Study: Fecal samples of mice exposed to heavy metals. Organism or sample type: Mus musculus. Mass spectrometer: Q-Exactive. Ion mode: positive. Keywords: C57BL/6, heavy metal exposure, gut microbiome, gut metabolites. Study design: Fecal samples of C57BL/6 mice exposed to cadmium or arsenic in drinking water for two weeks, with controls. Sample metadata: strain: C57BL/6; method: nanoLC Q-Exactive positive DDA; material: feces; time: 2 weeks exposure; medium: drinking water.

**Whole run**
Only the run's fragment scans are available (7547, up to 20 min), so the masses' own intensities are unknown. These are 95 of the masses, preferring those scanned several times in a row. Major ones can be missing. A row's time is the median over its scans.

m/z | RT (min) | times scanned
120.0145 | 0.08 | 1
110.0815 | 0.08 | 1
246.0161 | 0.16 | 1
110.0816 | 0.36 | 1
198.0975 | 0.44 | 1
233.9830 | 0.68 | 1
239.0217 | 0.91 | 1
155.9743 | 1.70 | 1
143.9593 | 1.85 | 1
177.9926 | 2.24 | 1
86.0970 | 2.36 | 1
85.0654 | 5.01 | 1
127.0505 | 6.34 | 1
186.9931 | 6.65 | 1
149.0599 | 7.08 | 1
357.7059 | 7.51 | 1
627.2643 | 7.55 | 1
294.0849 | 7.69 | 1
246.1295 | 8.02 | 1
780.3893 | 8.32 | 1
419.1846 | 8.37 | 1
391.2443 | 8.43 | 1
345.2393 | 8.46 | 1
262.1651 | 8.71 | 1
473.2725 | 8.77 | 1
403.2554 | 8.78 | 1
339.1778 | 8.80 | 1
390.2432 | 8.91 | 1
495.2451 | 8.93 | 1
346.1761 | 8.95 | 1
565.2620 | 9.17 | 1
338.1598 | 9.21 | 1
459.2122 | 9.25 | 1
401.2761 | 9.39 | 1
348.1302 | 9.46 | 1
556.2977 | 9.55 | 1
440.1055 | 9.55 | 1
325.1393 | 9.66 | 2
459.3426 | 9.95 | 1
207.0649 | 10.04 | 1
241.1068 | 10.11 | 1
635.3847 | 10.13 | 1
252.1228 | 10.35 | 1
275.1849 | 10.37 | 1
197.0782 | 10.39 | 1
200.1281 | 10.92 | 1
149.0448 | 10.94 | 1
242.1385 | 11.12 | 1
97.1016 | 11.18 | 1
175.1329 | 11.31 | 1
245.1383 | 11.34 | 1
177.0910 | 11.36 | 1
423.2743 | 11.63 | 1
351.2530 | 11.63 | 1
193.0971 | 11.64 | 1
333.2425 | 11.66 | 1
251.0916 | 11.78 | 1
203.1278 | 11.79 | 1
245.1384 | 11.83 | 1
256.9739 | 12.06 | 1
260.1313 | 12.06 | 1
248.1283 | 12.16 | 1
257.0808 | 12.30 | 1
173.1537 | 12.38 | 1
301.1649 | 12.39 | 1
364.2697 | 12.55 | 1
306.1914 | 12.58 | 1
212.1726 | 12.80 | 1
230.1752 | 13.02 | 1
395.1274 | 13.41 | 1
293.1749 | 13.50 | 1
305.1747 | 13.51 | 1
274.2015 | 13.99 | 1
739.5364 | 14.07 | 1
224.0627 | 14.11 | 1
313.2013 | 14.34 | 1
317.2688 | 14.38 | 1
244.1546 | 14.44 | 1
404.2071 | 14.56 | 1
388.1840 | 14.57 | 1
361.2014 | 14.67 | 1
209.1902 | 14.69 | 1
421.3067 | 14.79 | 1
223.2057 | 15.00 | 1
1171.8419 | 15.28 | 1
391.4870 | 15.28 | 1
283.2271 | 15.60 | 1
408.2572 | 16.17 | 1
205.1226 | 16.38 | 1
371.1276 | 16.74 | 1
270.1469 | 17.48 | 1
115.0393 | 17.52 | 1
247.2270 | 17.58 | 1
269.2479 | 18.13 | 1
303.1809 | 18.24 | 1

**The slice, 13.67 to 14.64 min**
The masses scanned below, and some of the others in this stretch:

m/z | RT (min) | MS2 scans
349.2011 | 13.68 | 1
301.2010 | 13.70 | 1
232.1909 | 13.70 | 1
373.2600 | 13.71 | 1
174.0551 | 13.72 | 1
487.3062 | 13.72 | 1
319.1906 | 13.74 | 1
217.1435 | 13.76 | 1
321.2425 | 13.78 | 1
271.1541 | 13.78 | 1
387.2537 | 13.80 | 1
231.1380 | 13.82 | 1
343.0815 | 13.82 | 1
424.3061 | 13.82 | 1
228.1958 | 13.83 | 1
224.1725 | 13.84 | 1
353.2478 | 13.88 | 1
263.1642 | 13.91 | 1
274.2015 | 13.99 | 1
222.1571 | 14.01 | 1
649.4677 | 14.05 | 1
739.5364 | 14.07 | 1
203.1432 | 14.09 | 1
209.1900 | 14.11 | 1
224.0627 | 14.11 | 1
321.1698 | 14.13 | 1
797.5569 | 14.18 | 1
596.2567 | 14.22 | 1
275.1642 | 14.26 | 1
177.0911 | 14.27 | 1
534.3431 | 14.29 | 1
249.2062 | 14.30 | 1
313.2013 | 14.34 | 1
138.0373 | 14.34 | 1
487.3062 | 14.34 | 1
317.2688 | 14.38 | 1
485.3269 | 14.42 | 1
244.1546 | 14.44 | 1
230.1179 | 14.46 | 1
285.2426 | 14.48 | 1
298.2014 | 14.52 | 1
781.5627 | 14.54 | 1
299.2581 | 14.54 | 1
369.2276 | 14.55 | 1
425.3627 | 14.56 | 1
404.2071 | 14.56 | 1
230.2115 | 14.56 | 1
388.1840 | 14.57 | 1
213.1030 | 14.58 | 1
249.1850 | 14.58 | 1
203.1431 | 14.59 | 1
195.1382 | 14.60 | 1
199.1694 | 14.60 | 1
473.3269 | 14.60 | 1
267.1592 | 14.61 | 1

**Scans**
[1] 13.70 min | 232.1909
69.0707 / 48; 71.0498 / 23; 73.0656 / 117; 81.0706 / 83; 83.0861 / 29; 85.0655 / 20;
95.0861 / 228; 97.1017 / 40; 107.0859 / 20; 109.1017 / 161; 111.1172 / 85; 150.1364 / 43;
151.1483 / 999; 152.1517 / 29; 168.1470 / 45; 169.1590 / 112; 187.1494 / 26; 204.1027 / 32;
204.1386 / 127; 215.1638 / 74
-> Fragment formulas: 151.1483 C11H19+, 109.1017 C8H13+, 95.0861 C7H11+. Composition C12H26NO3+; not identified further.

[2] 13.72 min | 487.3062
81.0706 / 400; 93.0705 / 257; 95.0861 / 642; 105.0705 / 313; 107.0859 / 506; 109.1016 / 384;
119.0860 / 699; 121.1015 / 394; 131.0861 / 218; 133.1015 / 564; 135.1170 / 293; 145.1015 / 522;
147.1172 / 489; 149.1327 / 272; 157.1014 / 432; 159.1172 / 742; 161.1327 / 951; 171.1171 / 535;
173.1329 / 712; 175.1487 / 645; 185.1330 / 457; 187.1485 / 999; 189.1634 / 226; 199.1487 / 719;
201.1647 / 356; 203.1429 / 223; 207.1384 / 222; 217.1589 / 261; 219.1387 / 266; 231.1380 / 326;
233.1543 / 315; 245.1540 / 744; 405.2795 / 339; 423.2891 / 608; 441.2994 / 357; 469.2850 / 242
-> Composition C29H43O6+; not identified further.

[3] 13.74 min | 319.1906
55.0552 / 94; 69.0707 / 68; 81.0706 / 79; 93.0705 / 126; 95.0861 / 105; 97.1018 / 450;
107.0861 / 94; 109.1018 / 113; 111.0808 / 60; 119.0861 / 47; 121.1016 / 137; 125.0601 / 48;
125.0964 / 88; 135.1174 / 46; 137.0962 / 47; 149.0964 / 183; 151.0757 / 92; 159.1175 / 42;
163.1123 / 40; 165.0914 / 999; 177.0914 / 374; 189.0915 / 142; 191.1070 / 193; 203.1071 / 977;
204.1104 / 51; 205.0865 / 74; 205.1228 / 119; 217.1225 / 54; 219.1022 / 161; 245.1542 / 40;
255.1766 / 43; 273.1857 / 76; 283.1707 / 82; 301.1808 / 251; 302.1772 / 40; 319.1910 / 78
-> Composition C19H27O4+; not identified further.

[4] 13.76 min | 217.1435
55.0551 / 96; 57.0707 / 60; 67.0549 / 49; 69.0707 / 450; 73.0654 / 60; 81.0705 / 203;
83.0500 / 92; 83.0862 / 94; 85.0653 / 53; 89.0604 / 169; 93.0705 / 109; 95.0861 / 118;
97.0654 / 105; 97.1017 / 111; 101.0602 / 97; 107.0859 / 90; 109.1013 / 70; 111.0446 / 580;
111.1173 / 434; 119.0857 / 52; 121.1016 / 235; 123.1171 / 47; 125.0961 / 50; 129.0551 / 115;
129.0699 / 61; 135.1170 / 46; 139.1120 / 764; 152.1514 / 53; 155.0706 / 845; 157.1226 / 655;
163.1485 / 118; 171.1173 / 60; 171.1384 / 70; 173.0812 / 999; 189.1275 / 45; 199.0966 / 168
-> Fragment formulas: 173.0812 C8H13O4+, 155.0706 C8H11O3+. Ion C11H21O4+, likely [M+H]+ of C11H20O4; structure open.
Ranked candidates for C11H20O4 [M+H]+:
- Undecanedioic acid, O=C(O)CCCCCCCCCC(=O)O, p=8%
- 10-Methoxy-10-oxodecanoic acid, COC(=O)CCCCCCCCC(=O)O, p=6%
- something else, p=86%

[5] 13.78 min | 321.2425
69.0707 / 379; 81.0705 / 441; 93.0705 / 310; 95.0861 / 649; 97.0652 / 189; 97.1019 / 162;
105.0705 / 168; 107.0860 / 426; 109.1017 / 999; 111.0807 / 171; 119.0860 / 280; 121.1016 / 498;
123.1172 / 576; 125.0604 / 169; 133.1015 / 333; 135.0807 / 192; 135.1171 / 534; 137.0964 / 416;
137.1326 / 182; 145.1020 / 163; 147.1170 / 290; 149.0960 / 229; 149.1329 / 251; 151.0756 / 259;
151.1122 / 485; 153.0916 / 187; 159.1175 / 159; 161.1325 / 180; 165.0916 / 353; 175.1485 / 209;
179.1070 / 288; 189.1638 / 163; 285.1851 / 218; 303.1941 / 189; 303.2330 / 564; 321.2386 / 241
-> Peaks explained: 303.2330 C20H31O2+, 135.1171 C10H15+, 123.1172 C9H15+, 121.1016 C9H13+, 109.1017 C8H13+, 95.0861 C7H11+. Composition C20H33O3+; not identified further.

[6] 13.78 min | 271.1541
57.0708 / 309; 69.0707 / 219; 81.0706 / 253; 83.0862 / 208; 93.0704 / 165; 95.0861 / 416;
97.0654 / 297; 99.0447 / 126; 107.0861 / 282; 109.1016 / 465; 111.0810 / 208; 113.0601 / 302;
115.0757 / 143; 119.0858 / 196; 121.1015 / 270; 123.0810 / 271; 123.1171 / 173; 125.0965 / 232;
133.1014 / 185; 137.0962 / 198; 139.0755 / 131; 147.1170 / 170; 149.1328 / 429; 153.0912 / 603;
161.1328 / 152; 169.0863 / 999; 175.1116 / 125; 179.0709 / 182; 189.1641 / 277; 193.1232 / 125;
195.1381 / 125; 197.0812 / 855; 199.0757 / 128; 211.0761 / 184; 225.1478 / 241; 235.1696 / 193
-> Fragment formulas: 197.0812 C10H13O4+, 169.0863 C9H13O3+, 153.0912 C9H13O2+. Composition C14H23O5+; not identified further.

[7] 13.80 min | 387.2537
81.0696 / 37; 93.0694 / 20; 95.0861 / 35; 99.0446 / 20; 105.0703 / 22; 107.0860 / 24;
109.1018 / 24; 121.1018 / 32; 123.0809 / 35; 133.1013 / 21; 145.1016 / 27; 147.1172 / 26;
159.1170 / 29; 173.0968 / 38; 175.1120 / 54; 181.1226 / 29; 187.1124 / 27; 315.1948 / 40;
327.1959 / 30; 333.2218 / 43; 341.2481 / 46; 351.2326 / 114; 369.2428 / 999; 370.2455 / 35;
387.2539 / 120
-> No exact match. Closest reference: 12-Ketolithocholic acid, CC(CCC(=O)O)C1CCC2C3CCC4CC(O)CCC4(C)C3CC(=O)C12C ([M+H-H2O]+ 373.2737), shifted by +13.9793 (+O -H2). That gives C24H35O4+. The formula is firmer than the structure.

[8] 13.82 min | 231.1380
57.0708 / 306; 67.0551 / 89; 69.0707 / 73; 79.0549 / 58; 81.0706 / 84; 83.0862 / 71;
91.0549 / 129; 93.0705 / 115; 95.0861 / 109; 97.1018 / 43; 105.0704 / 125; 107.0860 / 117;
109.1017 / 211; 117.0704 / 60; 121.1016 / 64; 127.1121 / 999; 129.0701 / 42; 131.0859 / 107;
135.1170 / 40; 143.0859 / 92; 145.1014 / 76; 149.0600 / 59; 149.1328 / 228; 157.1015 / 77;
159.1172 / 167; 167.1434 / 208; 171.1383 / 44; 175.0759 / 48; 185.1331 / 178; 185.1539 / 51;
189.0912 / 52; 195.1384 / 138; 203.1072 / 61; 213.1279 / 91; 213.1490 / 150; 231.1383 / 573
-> Composition C15H19O2+; not identified further.

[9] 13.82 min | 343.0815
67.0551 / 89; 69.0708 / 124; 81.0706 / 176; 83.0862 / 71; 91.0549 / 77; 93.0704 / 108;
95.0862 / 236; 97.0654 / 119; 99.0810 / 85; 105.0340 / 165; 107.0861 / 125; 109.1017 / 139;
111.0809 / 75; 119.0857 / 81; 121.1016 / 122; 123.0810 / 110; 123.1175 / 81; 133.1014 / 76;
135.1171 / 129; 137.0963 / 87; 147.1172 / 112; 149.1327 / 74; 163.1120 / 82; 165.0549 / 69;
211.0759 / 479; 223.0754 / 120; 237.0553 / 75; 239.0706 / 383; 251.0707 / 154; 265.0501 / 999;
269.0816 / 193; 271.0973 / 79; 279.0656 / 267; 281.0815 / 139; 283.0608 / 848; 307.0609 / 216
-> Composition C18H15O7+; not identified further.

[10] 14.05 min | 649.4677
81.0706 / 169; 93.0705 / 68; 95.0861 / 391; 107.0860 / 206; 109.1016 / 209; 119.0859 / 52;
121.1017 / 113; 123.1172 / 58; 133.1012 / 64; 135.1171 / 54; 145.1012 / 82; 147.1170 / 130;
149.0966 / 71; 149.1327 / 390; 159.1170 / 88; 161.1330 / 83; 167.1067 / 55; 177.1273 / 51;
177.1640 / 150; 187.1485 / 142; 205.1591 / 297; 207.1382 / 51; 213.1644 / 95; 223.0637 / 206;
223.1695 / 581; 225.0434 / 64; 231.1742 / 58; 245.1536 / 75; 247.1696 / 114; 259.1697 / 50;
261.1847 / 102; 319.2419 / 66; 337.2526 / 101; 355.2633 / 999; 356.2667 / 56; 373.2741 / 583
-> Ion C38H65O8+, likely [M+H]+ of C38H64O8; structure open. Likely class: Steroids and steroid derivatives.
Ranked candidates for C38H64O8 [M+H]+:
- CC(CCC(=O)O)C1CCC2C3C(O)CC4CC(OC(=O)CCCCCCCCCCCCC(=O)O)CCC4(C)C3CC(O)C12C (in silico), p=15%
- something else, p=85%

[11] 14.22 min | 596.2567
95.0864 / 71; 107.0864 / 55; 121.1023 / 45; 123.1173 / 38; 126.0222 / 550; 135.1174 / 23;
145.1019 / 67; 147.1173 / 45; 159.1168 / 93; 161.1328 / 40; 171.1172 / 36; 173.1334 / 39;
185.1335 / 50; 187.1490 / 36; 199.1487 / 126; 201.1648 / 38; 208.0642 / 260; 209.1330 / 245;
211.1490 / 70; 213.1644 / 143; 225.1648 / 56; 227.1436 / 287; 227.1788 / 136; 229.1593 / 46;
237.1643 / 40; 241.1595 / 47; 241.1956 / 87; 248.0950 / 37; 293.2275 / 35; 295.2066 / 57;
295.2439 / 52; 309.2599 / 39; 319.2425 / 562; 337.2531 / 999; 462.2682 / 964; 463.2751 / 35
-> [M+H]+ of C26H45NO10S2; a weak lead is 3-Sulfocholyltaurine, CC(CCC(=O)NCCS(=O)(=O)O)C1CCC2C3C(O)CC4CC(OS(=O)(=O)O)CCC4(C)C3CC(O)C12C or something close to it. Likely class: Steroids and steroid derivatives.
Ranked candidates for C26H45NO10S2 [M+H]+:
- 3-Sulfocholyltaurine, CC(CCC(=O)NCCS(=O)(=O)O)C1CCC2C3C(O)CC4CC(OS(=O)(=O)O)CCC4(C)C3CC(O)C12C, p=40%
- CC(CCC(=O)NCCS(=O)(=O)O)C1CCC2C3C(OS(=O)(=O)O)CC4CC(O)CCC4(C)C3CC(O)C12C, p=13%
- CC(CCC(=O)NCCS(=O)(=O)O)C1CCC2C3C(OS(=O)(=O)O)C(O)C4CC(O)CCC4(C)C3CCC12C, p=6%
- something else, p=41%

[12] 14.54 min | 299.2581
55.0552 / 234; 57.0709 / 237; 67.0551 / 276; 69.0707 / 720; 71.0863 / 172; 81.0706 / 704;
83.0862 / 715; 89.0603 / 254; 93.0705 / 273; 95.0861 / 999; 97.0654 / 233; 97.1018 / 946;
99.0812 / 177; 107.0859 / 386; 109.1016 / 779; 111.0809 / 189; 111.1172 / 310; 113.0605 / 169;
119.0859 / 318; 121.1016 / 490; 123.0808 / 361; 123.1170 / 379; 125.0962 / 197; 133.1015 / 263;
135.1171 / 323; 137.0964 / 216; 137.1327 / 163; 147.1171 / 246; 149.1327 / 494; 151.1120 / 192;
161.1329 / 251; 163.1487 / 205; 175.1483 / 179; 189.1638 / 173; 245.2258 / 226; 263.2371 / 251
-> Assigned ions: 97.1018 C7H13+, 95.0861 C7H11+. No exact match. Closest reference: FA 18:2 ([M+H]+ 281.2475), shifted by +18.0106 (+H2O). That gives C18H35O3+. Reads as water added: a hydrated form, or a less dehydrated ion of the same compound. The formula is firmer than the structure.

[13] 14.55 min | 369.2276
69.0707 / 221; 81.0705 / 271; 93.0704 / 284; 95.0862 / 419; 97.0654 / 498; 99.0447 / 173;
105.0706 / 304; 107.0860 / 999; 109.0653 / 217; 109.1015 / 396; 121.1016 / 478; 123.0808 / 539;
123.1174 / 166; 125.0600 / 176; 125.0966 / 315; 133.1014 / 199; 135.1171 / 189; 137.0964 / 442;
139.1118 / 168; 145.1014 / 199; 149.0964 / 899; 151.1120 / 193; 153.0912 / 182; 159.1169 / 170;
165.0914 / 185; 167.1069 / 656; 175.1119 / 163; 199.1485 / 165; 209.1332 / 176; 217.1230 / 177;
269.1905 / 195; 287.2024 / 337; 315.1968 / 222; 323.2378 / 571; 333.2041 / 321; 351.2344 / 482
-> Composition C20H33O6+; not identified further.

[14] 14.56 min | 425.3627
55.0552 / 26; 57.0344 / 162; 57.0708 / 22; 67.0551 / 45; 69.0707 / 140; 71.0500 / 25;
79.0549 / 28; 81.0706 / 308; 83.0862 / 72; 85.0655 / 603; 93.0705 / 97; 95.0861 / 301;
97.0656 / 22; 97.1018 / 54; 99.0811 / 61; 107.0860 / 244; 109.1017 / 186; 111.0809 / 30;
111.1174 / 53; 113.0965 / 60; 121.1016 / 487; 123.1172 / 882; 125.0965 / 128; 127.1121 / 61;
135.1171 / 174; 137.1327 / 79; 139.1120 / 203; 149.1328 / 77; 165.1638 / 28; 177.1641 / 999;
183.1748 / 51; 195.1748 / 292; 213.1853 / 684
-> Peaks explained: 213.1853 C13H25O2+, 177.1641 C13H21+, 123.1172 C9H15+. Composition C26H49O4+; not identified further.

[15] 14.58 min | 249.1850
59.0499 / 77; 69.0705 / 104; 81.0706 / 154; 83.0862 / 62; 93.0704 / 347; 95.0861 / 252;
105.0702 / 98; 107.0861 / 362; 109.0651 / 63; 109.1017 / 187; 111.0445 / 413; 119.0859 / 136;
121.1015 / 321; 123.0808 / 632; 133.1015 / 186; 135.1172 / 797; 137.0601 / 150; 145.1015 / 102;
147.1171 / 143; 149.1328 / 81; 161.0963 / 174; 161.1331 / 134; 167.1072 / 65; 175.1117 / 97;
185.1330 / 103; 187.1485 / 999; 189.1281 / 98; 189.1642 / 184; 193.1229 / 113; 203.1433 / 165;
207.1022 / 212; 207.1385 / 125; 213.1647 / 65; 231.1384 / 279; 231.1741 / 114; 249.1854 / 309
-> Assigned ions: 187.1485 C14H19+, 135.1172 C10H15+, 123.0808 C8H11O+. Composition C16H25O2+; not identified further.

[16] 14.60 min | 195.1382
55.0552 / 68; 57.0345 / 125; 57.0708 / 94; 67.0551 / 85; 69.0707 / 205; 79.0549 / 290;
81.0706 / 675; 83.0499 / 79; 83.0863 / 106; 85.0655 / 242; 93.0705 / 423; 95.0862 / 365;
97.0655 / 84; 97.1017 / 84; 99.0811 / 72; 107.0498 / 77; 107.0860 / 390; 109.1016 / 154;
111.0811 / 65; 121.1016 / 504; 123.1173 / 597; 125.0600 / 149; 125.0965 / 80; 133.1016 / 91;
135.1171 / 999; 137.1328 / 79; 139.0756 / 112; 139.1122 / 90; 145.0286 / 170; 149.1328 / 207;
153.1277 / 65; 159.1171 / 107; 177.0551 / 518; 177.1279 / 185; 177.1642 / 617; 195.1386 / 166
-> Composition C12H19O2+; not identified further.

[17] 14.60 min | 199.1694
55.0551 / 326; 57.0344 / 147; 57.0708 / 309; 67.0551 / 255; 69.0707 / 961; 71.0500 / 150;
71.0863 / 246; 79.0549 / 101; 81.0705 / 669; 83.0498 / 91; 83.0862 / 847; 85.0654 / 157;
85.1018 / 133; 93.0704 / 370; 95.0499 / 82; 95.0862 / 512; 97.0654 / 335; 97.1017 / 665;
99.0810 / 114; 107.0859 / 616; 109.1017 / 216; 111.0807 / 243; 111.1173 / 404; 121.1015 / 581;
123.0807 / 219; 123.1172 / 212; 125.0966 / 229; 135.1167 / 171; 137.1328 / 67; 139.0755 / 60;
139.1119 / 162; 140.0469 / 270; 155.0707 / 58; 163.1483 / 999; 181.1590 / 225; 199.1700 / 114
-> Ion C12H23O2+, likely [M+H]+ of C12H22O2; structure open.

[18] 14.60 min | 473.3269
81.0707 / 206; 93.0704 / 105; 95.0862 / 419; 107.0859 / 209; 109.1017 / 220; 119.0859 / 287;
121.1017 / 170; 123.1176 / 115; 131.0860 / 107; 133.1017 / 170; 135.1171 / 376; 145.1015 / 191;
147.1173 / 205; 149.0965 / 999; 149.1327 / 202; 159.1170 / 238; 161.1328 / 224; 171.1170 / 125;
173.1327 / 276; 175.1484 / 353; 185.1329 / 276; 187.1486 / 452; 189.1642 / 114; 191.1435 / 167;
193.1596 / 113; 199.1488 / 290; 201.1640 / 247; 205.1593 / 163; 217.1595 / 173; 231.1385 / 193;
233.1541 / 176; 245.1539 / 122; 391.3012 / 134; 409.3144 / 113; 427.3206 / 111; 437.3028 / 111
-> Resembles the [M+H]+ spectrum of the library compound (C=C(C)C1CCC2(C(=O)O)CCC3(C)C(CCC4C5(C)CCC(=O)C(C)(C)C5C(O)CC43C)C12, m/z 471.3469); the precursor differs by +O -CH2. So [M+H]+ of C29H44O5. The scaffold is a hypothesis.

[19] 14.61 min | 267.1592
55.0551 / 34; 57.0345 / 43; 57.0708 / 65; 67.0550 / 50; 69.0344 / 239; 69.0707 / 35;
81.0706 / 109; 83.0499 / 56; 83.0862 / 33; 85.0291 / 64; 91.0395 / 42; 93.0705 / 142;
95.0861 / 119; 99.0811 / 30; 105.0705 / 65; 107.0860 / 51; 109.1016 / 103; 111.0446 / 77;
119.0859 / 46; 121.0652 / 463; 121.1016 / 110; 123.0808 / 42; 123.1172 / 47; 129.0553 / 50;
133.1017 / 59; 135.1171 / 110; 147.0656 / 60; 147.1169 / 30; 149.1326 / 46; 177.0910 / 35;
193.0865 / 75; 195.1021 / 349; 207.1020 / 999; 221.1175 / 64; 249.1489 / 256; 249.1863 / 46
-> Composition C15H23O4+; not identified further.

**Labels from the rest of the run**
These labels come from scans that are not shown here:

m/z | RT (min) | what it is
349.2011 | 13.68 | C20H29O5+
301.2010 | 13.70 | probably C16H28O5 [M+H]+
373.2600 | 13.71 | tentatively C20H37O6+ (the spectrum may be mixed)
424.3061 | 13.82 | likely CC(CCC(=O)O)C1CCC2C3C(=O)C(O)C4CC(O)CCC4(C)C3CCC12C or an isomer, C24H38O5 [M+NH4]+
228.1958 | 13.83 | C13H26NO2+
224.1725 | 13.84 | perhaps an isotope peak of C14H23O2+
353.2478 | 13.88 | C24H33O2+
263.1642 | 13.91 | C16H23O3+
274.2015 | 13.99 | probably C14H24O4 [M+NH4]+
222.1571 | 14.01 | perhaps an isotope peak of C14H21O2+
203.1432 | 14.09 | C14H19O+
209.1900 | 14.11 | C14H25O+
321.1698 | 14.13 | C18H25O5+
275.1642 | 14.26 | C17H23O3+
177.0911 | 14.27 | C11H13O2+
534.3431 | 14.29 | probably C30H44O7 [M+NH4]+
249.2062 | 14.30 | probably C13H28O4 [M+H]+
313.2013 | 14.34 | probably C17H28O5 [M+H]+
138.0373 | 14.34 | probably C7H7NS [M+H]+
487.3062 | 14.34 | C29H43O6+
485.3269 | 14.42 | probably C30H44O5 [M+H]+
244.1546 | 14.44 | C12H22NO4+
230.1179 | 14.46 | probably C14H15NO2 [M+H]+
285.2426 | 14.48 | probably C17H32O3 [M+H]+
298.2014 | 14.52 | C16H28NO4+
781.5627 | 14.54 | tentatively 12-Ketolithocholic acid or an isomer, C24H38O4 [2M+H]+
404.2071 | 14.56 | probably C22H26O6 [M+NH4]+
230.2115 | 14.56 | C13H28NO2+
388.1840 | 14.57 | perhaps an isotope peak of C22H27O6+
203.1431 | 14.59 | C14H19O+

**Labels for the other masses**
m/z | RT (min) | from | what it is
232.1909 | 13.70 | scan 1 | C12H26NO3+
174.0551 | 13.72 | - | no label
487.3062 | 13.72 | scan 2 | C29H43O6+
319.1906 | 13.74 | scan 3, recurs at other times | C19H27O4+ (perhaps background, or a peak's tail)
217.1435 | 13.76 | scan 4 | probably C11H20O4 [M+H]+
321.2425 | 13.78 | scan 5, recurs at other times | C20H33O3+ (perhaps background, or a peak's tail)
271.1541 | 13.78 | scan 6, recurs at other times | C14H23O5+ (perhaps background, or a peak's tail)
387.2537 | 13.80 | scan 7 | C24H35O4+
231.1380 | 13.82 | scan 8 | C15H19O2+
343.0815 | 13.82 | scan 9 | C18H15O7+
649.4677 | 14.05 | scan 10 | probably C38H64O8 [M+H]+
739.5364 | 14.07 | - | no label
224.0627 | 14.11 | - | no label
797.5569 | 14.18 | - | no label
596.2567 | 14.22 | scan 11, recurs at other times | tentatively 3-Sulfocholyltaurine or an isomer, C26H45NO10S2 [M+H]+ (perhaps background, or a peak's tail)
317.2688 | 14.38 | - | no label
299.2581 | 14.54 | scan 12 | C18H35O3+
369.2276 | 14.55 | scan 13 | C20H33O6+
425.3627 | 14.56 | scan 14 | C26H49O4+
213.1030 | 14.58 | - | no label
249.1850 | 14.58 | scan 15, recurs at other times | C16H25O2+ (perhaps background, or a peak's tail)
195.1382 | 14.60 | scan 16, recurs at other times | C12H19O2+ (perhaps background, or a peak's tail)
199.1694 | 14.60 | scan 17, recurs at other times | probably C12H22O2 [M+H]+ (perhaps background, or a peak's tail)
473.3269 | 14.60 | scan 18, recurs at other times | probably C29H44O5 [M+H]+ (perhaps background, or a peak's tail)
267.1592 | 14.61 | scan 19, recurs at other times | C15H23O4+ (perhaps background, or a peak's tail)